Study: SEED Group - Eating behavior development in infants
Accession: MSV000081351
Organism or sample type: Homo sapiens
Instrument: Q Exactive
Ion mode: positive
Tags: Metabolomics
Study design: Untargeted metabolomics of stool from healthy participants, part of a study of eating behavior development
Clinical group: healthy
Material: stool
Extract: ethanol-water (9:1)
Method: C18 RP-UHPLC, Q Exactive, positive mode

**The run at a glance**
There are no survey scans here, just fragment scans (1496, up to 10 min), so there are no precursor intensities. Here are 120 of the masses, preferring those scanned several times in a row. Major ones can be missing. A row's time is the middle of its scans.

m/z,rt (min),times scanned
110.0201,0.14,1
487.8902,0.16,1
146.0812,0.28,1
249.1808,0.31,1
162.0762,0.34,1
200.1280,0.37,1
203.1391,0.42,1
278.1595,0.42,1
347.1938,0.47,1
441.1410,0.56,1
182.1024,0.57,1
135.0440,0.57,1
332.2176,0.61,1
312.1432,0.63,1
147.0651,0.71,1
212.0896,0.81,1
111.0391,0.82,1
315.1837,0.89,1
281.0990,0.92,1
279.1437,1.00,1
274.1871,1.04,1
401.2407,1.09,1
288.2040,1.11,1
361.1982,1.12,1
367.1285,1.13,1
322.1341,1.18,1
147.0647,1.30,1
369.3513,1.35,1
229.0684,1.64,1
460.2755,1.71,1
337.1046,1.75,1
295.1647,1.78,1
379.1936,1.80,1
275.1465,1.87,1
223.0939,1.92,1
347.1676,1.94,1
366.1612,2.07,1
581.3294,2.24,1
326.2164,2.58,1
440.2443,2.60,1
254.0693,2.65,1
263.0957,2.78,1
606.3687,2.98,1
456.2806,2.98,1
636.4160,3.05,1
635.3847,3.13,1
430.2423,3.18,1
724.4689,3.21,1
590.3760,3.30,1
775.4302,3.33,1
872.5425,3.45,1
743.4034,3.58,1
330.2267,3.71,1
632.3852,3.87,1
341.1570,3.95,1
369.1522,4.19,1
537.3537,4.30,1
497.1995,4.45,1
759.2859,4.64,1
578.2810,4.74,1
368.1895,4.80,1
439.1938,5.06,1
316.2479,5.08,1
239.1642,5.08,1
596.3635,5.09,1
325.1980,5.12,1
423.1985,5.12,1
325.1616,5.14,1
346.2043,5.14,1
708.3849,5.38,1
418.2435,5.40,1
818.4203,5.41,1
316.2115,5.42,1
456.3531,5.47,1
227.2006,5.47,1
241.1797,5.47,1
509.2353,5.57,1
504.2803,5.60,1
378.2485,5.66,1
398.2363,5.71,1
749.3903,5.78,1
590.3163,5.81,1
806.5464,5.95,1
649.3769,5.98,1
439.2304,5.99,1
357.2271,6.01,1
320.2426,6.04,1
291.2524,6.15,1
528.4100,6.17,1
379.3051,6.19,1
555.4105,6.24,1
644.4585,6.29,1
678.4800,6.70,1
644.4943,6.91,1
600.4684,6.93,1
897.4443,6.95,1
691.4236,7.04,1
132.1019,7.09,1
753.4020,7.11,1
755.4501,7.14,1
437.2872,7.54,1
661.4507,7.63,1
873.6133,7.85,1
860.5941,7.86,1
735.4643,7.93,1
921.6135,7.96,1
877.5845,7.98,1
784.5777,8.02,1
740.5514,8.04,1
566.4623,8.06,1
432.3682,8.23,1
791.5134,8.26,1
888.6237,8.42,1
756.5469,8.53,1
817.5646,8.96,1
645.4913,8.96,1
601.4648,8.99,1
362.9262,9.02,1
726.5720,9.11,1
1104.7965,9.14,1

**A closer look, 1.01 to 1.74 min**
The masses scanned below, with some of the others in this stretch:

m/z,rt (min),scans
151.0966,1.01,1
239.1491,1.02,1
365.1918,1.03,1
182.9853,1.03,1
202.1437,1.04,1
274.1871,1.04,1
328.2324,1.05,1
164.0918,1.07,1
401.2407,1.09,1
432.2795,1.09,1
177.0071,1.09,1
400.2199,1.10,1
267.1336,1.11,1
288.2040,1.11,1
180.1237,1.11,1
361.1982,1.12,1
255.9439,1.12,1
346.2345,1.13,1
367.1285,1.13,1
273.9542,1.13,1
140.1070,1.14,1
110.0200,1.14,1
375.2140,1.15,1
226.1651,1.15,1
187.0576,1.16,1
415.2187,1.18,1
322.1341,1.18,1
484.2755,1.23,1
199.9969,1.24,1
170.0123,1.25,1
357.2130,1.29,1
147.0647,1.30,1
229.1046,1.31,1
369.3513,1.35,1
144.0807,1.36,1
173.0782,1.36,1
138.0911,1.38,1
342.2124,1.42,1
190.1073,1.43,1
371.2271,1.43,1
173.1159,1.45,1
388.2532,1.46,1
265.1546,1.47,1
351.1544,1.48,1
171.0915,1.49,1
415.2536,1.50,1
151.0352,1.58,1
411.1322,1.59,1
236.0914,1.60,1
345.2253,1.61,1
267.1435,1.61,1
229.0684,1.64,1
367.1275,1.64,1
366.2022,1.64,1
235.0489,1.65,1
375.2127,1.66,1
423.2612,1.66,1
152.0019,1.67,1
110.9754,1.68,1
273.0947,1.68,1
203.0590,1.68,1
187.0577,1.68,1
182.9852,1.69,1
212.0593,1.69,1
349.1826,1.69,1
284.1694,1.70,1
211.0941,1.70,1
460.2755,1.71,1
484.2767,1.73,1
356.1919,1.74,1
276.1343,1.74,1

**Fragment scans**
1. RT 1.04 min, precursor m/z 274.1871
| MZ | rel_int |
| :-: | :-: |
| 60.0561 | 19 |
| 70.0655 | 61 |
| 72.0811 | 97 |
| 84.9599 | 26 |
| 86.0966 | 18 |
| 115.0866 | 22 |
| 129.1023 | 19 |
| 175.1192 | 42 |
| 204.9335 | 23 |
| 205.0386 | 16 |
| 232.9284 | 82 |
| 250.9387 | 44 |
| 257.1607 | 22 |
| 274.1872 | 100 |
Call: C11H24N5O3+; most likely C11H23N5O3 as [M+H]+. No structure assigned. Confidence 0.93. Class: Carboxylic acids and derivatives.
Fragment ions:
70.0655 C4H8N+
72.0811 C4H10N+
86.0966 C5H12N+
115.0866 C5H11N2O+
129.1023 C6H13N2O+
175.1192 C6H15N4O2+ (C5H9NO lost)
257.1607 C11H21N4O3+ (NH3 lost)
274.1872 C11H24N5O3+ precursor

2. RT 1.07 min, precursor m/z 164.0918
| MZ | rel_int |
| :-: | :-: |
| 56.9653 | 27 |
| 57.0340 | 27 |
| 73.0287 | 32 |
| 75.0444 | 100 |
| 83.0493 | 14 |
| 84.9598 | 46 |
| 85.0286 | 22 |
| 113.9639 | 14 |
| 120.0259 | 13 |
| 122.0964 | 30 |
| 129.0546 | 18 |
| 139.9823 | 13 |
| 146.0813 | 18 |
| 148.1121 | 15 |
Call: Best ion formula, uncertain: C6H14NO4+. Confidence 0.77.
Fragment ions:
57.0340 C3H5O+
73.0287 C3H5O2+ (C3H9NO2 lost)
75.0444 C3H7O2+ (C3H7NO2 lost)
83.0493 C5H7O+
85.0286 C4H5O2+
129.0546 C6H9O3+ (H2O + NH3 lost)
146.0813 C6H12NO3+ (H2O lost)

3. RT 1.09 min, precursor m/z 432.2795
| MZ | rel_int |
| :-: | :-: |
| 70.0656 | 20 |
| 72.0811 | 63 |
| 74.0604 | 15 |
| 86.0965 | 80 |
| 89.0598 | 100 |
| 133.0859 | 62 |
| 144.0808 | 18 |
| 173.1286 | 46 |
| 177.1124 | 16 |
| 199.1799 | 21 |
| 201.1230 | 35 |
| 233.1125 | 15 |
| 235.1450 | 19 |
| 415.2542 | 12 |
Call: Ion formula C18H42NO10+; adduct and structure open. Confidence 1.00. Class: Organooxygen compounds.
Fragment ions:
89.0598 C4H9O2+
177.1124 C8H17O4+
415.2542 C18H39O10+ (NH3 lost)

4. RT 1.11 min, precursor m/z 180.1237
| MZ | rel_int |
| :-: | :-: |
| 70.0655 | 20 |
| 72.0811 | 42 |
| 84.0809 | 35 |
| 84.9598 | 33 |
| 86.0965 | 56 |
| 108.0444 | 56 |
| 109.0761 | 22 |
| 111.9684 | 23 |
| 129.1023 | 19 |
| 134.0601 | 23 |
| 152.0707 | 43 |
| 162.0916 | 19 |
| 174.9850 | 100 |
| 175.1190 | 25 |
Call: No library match. Formula: undetermined. Low-mass fragments fit 129.1023 C6H13N2O+, 109.0761 C6H9N2+, 86.0965 C5H12N+, 72.0811 C4H10N+. Possible markers: 86.0965 (leucine or isoleucine immonium).

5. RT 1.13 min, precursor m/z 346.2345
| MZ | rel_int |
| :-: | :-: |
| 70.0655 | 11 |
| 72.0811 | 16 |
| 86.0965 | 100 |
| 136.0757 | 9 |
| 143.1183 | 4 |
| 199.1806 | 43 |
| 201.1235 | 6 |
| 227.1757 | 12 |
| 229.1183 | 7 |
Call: C16H32N3O5+; most likely C16H31N3O5 as [M+H]+. No structure assigned. Confidence 0.96.
Fragment ions:
70.0655 C4H8N+
72.0811 C4H10N+
86.0965 C5H12N+
136.0757 C8H10NO+
143.1183 C7H15N2O+
199.1806 C11H23N2O+
201.1235 C9H17N2O3+
227.1757 C12H23N2O2+
229.1183 C10H17N2O4+

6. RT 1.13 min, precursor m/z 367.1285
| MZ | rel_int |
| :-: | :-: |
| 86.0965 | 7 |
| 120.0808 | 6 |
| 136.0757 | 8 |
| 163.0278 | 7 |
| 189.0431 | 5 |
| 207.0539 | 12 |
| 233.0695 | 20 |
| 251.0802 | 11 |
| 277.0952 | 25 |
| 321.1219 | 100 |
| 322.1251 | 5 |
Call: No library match. Formula: undetermined. Low-mass fragments fit 136.0757 C8H10NO+, 120.0808 C8H10N+, 86.0965 C5H12N+.

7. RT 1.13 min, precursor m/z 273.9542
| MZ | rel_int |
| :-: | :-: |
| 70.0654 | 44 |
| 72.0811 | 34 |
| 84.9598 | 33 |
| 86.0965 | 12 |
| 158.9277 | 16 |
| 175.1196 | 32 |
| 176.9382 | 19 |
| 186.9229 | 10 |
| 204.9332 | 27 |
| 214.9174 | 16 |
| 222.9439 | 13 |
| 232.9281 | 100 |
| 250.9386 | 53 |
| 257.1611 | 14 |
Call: Reads as inorganic or metal-containing ion. A better scan would help confirm this. Confidence 0.78.

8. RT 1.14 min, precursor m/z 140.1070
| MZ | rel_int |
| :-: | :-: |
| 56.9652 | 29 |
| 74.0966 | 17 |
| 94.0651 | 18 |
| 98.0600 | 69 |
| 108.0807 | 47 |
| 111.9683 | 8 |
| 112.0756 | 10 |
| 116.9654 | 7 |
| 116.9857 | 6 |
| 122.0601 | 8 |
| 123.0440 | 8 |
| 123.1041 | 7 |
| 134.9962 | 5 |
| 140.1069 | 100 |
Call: C8H14NO+; most likely C8H13NO as [M+H]+. No structure assigned. Confidence 0.95.
Fragment ions:
74.0966 C4H12N+ (C4H2O lost)
94.0651 C6H8N+ (C2H6O lost)
98.0600 C5H8NO+ (C3H6 lost)
108.0807 C7H10N+ (CH4O lost)
112.0756 C6H10NO+ (C2H4 lost)
140.1069 C8H14NO+ precursor

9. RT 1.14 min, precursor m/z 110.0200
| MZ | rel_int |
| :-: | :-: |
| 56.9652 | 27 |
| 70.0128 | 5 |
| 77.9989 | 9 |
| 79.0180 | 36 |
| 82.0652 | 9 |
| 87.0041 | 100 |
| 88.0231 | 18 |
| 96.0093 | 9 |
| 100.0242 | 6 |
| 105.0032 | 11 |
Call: Reads as inorganic or metal-containing ion. A better scan would help confirm this. Confidence 0.89.

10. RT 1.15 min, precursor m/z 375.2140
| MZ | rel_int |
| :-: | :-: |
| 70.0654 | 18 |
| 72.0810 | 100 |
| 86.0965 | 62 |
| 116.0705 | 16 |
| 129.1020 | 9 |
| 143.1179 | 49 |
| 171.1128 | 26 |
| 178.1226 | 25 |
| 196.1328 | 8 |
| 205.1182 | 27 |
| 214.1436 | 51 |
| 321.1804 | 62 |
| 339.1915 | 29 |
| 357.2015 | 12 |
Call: Best ion formula, uncertain: C17H31N2O7+. Confidence 0.52.
Fragment ions:
70.0654 C4H8N+
72.0810 C4H10N+
86.0965 C5H12N+
116.0705 C5H10NO2+
129.1020 C6H13N2O+
143.1179 C7H15N2O+
171.1128 C8H15N2O2+
178.1226 C11H16NO+
196.1328 C11H18NO2+
205.1182 C8H17N2O4+
214.1436 C11H20NO3+
321.1804 C17H25N2O4+ (3 H2O lost)
339.1915 C17H27N2O5+ (2 H2O lost)
357.2015 C17H29N2O6+ (H2O lost)

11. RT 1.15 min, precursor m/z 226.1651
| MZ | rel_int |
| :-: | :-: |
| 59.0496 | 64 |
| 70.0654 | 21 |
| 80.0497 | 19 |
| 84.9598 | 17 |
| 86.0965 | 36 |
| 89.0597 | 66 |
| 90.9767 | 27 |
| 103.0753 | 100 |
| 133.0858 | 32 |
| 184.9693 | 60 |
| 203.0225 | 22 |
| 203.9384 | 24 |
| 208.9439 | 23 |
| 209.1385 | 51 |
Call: Ion formula C9H24NO5+; adduct and structure open. Confidence 1.00. Class: Organooxygen compounds.
Fragment ions:
59.0496 C3H7O+
89.0597 C4H9O2+
103.0753 C5H11O2+
209.1385 C9H21O5+ (NH3 lost)

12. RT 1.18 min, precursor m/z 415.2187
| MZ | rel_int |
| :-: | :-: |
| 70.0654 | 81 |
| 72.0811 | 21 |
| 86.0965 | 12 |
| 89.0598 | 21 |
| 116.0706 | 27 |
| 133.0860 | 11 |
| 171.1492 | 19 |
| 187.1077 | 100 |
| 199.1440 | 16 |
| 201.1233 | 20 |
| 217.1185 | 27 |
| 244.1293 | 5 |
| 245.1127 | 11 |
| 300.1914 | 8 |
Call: C18H31N4O7+; most likely C18H30N4O7 as [M+H]+. No structure assigned. Confidence 0.93.
Fragment ions:
70.0654 C4H8N+
72.0811 C4H10N+
86.0965 C5H12N+
89.0598 C4H9O2+
116.0706 C5H10NO2+
171.1492 C9H19N2O+
187.1077 C8H15N2O3+
199.1440 C10H19N2O2+
201.1233 C9H17N2O3+
217.1185 C9H17N2O4+
244.1293 C10H18N3O4+
245.1127 C10H17N2O5+
300.1914 C14H26N3O4+

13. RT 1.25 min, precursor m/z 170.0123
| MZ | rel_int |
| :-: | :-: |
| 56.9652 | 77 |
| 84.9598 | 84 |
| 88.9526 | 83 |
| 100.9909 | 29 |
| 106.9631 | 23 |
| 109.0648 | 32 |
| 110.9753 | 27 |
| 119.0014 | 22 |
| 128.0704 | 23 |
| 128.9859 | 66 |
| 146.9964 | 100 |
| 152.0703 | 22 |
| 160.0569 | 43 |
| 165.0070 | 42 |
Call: Reads as calcium adduct ion (CaC5H8NO3+). Confidence 0.79.

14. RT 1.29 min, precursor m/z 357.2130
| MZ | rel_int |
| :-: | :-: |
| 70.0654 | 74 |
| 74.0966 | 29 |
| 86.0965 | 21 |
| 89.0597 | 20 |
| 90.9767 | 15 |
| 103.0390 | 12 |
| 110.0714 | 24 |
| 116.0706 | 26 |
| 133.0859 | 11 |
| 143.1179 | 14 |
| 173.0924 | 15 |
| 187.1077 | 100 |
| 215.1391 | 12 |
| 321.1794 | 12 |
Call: C16H29N4O5+; most likely C16H28N4O5 as [M+H]+. No structure assigned. Confidence 0.97. Class: Polypeptides.
Fragment ions:
70.0654 C4H8N+
74.0966 C4H12N+
86.0965 C5H12N+
89.0597 C4H9O2+
103.0390 C4H7O3+
110.0714 C5H8N3+
116.0706 C5H10NO2+
143.1179 C7H15N2O+
173.0924 C7H13N2O3+
187.1077 C8H15N2O3+
215.1391 C10H19N2O3+

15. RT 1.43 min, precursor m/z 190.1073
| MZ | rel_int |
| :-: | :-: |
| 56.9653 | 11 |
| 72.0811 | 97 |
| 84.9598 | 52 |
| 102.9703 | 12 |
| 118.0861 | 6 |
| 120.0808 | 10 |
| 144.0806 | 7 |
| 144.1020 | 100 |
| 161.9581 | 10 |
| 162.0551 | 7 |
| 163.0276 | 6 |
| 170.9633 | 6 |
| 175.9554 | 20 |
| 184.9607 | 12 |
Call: Ion formula C8H16NO4+; adduct and structure open. Confidence 1.00.
Fragment ions:
72.0811 C4H10N+
118.0861 C5H12NO2+ (C3H4O2 lost)
144.1020 C7H14NO2+ (CH2O2 lost)

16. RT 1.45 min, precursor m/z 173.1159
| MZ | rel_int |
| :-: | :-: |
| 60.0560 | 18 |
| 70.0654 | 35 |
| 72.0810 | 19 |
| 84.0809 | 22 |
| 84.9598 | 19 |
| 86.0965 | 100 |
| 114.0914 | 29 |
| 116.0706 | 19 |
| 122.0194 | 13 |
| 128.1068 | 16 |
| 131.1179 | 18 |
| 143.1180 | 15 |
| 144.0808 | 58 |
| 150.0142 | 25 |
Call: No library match. Formula: undetermined. Low-mass fragments fit 143.1180 C7H15N2O+, 131.1179 C6H15N2O+, 128.1068 C7H14NO+, 116.0706 C5H10NO2+, 114.0914 C6H12NO+.

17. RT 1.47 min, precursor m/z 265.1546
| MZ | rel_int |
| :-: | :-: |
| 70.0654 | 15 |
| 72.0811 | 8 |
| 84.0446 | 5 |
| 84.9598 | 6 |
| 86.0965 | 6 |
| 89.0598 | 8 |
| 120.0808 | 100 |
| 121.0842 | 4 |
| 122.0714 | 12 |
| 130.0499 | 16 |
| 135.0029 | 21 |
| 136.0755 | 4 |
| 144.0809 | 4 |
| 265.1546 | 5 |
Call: [M+H]+ of C14H20N2O3. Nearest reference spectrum Phenylalanylvaline, c1cccc(CC(N)C(=O)NC(C(=O)O)C(C)C)c1; the fit is partial, so an isomer is as likely.
Fragment ions:
70.0654 C4H8N+
72.0811 C4H10N+
84.0446 C4H6NO+
86.0965 C5H12N+
120.0808 C8H10N+
265.1546 C14H21N2O3+ precursor

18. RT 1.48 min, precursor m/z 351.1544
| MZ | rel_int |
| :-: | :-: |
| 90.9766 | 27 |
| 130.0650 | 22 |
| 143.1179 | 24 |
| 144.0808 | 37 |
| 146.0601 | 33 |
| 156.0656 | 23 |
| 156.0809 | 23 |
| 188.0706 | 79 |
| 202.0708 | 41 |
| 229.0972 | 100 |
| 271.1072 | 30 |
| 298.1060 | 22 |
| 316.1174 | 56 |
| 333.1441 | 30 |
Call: C17H23N2O6+; most likely C17H22N2O6 as [M+H]+. No structure assigned. Confidence 0.99.
Fragment ions:
130.0650 C9H8N+
143.1179 C7H15N2O+
144.0808 C10H10N+
146.0601 C9H8NO+
156.0656 C7H10NO3+
156.0809 C11H10N+
188.0706 C11H10NO2+
202.0708 C8H12NO5+
229.0972 C13H13N2O2+
271.1072 C15H15N2O3+
316.1174 C17H18NO5+ (H2O + NH3 lost)
333.1441 C17H21N2O5+ (H2O lost)

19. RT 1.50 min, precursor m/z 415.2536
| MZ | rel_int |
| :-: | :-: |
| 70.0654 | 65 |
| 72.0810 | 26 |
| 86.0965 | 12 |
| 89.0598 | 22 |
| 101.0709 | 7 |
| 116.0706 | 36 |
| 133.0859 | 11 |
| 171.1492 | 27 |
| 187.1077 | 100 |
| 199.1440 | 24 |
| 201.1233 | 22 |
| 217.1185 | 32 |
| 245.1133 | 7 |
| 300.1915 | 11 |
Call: C19H35N4O6+; most likely C19H34N4O6 as [M+H]+. No structure assigned. Confidence 0.99.
Fragment ions:
70.0654 C4H8N+
72.0810 C4H10N+
86.0965 C5H12N+
89.0598 C4H9O2+
101.0709 C4H9N2O+
116.0706 C5H10NO2+
171.1492 C9H19N2O+
187.1077 C8H15N2O3+
199.1440 C10H19N2O2+
201.1233 C9H17N2O3+
217.1185 C9H17N2O4+
245.1133 C10H17N2O5+
300.1915 C14H26N3O4+

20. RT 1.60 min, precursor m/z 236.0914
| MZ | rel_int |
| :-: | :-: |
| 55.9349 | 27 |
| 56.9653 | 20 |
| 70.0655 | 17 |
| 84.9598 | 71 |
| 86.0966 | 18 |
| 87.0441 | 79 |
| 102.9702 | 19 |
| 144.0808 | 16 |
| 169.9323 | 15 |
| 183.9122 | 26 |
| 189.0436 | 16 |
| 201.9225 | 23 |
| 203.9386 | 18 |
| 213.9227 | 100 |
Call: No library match. Formula: undetermined. Low-mass fragments fit 144.0808 C10H10N+, 87.0441 C4H7O2+, 86.0966 C5H12N+, 70.0655 C4H8N+. Possible markers: 86.0966 (leucine or isoleucine immonium), 70.0655 (proline immonium).

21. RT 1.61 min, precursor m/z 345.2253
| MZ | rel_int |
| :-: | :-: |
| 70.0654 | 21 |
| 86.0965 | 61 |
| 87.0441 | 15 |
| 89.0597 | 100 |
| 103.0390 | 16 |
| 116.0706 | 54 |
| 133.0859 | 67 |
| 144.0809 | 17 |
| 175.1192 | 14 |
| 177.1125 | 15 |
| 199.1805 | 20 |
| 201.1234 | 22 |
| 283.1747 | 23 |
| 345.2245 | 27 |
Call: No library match. Formula: undetermined. Low-mass fragments fit 144.0809 C10H10N+, 116.0706 C5H10NO2+, 103.0390 C4H7O3+, 89.0597 C4H9O2+, 87.0441 C4H7O2+, 86.0965 C5H12N+, 70.0654 C4H8N+. Possible markers: 89.0597 (polyethylene glycol unit), 86.0965 (leucine or isoleucine immonium), 70.0654 (proline immonium).

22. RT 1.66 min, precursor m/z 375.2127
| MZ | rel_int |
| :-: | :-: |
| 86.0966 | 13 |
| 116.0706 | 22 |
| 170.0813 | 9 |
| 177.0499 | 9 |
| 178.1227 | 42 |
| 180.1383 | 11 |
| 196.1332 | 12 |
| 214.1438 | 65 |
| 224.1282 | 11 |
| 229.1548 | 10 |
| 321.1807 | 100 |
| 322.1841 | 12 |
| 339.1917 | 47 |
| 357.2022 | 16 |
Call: C17H31N2O7+; most likely C17H30N2O7 as [M+H]+. No structure assigned. Confidence 0.96.
Fragment ions:
86.0966 C5H12N+
116.0706 C5H10NO2+
170.0813 C8H12NO3+
177.0499 C5H9N2O5+
178.1227 C11H16NO+
180.1383 C11H18NO+
196.1332 C11H18NO2+
214.1438 C11H20NO3+
224.1282 C12H18NO3+
229.1548 C11H21N2O3+
321.1807 C17H25N2O4+ (3 H2O lost)
339.1917 C17H27N2O5+ (2 H2O lost)
357.2022 C17H29N2O6+ (H2O lost)

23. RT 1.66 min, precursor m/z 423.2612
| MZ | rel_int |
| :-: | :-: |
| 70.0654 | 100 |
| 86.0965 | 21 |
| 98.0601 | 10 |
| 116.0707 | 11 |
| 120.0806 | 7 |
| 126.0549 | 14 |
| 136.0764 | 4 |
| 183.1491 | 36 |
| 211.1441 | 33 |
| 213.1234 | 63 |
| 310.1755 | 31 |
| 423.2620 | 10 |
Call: C21H35N4O5+; most likely C21H34N4O5 as [M+H]+. No structure assigned. Confidence 0.99. Class: Polypeptides.
Fragment ions:
70.0654 C4H8N+
86.0965 C5H12N+
98.0601 C5H8NO+
116.0707 C5H10NO2+
120.0806 C8H10N+
126.0549 C6H8NO2+
136.0764 C8H10NO+
183.1491 C10H19N2O+
211.1441 C11H19N2O2+
213.1234 C10H17N2O3+
310.1755 C15H24N3O4+
423.2620 C21H35N4O5+ precursor
Candidates for C21H34N4O5 [M+H]+, with the chance of each:
CC(C)CC(N)C(=O)N1CCCC1C(=O)N1CCCC1C(=O)N1CCCC1C(=O)O (in silico): 0.12
CCC(C)C(N)C(=O)N1CCCC1C(=O)N1CCCC1C(=O)N1CCCC1C(=O)O (in silico): 0.09
something else: 0.79

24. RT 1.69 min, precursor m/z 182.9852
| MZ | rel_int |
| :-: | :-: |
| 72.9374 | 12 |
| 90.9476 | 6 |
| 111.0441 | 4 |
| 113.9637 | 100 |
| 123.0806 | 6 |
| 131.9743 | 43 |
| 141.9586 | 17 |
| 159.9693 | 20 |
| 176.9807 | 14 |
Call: Reads as inorganic or metal-containing ion. Confidence 0.80.

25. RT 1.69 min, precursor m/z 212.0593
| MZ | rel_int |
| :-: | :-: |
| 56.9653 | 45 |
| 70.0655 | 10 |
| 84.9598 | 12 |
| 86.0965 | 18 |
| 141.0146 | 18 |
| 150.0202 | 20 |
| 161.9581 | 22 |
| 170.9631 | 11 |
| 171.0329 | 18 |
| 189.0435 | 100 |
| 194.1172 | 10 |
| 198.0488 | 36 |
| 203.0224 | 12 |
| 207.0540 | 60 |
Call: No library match. Formula: undetermined. Low-mass fragments fit 86.0965 C5H12N+, 70.0655 C4H8N+. Possible markers: 86.0965 (leucine or isoleucine immonium).

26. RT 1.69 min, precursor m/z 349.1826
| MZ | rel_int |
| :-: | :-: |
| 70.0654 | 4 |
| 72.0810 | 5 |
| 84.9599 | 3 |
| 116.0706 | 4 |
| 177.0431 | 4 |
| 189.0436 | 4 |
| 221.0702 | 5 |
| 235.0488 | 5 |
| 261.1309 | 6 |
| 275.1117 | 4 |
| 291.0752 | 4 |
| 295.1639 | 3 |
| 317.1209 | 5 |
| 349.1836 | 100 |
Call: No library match. Formula: undetermined. Low-mass fragments fit 116.0706 C5H10NO2+, 72.0810 C4H10N+, 70.0654 C4H8N+. Possible markers: 70.0654 (proline immonium).

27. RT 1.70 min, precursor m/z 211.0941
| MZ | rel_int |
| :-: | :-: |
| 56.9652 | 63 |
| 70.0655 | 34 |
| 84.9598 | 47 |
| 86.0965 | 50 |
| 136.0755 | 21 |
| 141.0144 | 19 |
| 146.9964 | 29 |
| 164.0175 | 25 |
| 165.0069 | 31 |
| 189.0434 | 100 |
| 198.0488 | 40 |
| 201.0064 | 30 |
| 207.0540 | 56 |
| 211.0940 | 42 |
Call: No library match. Formula: undetermined. Low-mass fragments fit 136.0755 C8H10NO+, 70.0655 C4H8N+. Possible markers: 136.0755 (tyrosine immonium), 70.0655 (proline immonium).

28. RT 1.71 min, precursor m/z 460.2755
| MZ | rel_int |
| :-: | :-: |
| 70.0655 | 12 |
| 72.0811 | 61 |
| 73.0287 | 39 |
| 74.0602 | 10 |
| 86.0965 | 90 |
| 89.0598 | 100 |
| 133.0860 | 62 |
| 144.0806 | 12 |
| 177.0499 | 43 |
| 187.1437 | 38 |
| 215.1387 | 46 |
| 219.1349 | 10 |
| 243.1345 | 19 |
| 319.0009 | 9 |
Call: Ion formula C19H42NO11+; adduct and structure open. A better scan would help confirm this. Confidence 0.95.
Fragment ions:
73.0287 C3H5O2+
89.0598 C4H9O2+

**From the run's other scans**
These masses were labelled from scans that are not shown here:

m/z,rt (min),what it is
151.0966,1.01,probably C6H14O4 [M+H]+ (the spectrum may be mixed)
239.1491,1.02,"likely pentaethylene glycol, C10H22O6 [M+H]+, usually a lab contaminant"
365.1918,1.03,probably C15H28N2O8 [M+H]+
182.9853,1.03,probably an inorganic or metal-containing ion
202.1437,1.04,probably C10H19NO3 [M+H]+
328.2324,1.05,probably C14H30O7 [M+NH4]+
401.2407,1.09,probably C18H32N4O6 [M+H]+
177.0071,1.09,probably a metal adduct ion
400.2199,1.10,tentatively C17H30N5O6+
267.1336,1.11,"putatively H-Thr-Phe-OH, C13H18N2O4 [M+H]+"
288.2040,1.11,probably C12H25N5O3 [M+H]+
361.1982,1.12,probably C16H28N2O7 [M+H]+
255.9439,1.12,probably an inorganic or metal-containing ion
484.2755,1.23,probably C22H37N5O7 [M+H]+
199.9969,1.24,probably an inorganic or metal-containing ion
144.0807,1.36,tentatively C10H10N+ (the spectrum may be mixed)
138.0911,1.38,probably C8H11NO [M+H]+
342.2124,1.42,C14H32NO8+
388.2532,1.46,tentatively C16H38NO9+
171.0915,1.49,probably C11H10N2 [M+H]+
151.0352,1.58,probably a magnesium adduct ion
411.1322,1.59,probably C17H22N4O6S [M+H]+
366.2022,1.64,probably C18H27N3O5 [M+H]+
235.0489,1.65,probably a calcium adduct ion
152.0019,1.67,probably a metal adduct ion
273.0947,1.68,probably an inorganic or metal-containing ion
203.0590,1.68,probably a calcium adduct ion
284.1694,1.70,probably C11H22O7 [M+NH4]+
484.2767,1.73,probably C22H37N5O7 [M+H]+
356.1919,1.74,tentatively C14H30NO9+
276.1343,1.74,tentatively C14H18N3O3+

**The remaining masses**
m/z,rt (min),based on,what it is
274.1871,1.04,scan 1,probably C11H23N5O3 [M+H]+
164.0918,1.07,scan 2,tentatively C6H14NO4+
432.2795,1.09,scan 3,C18H42NO10+
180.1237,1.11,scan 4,unlabelled
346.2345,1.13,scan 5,probably C16H31N3O5 [M+H]+
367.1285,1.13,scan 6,unlabelled
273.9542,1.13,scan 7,probably an inorganic or metal-containing ion
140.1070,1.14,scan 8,probably C8H13NO [M+H]+
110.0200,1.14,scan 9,probably an inorganic or metal-containing ion
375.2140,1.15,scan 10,tentatively C17H31N2O7+
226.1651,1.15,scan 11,C9H24NO5+
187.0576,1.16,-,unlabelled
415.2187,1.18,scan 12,probably C18H30N4O7 [M+H]+
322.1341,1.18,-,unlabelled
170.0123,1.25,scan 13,probably a calcium adduct ion
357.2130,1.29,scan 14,probably C16H28N4O5 [M+H]+
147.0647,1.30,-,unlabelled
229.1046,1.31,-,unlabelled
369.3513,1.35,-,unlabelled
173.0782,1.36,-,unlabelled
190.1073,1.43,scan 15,C8H16NO4+
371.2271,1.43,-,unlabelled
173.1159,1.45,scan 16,unlabelled
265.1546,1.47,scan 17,"tentatively Phenylalanylvaline or an isomer, C14H20N2O3 [M+H]+"
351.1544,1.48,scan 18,probably C17H22N2O6 [M+H]+
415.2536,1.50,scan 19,probably C19H34N4O6 [M+H]+
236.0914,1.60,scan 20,unlabelled
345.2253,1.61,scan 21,unlabelled
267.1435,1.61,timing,probably [M+H]+ of the molecule that gives 284.1694 (C11H22O7)
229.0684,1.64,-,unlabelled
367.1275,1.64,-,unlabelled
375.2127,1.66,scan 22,probably C17H30N2O7 [M+H]+
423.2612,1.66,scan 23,probably C21H34N4O5 [M+H]+
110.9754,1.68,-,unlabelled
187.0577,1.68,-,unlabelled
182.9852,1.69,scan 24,probably an inorganic or metal-containing ion
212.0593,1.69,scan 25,unlabelled
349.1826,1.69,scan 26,unlabelled
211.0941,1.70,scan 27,unlabelled
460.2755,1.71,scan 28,probably C19H42NO11+

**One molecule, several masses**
- At 1.70 min, 2 masses probably come from one molecule, C11H22O7: 284.1694 [M+NH4]+ and 267.1435 [M+H]+.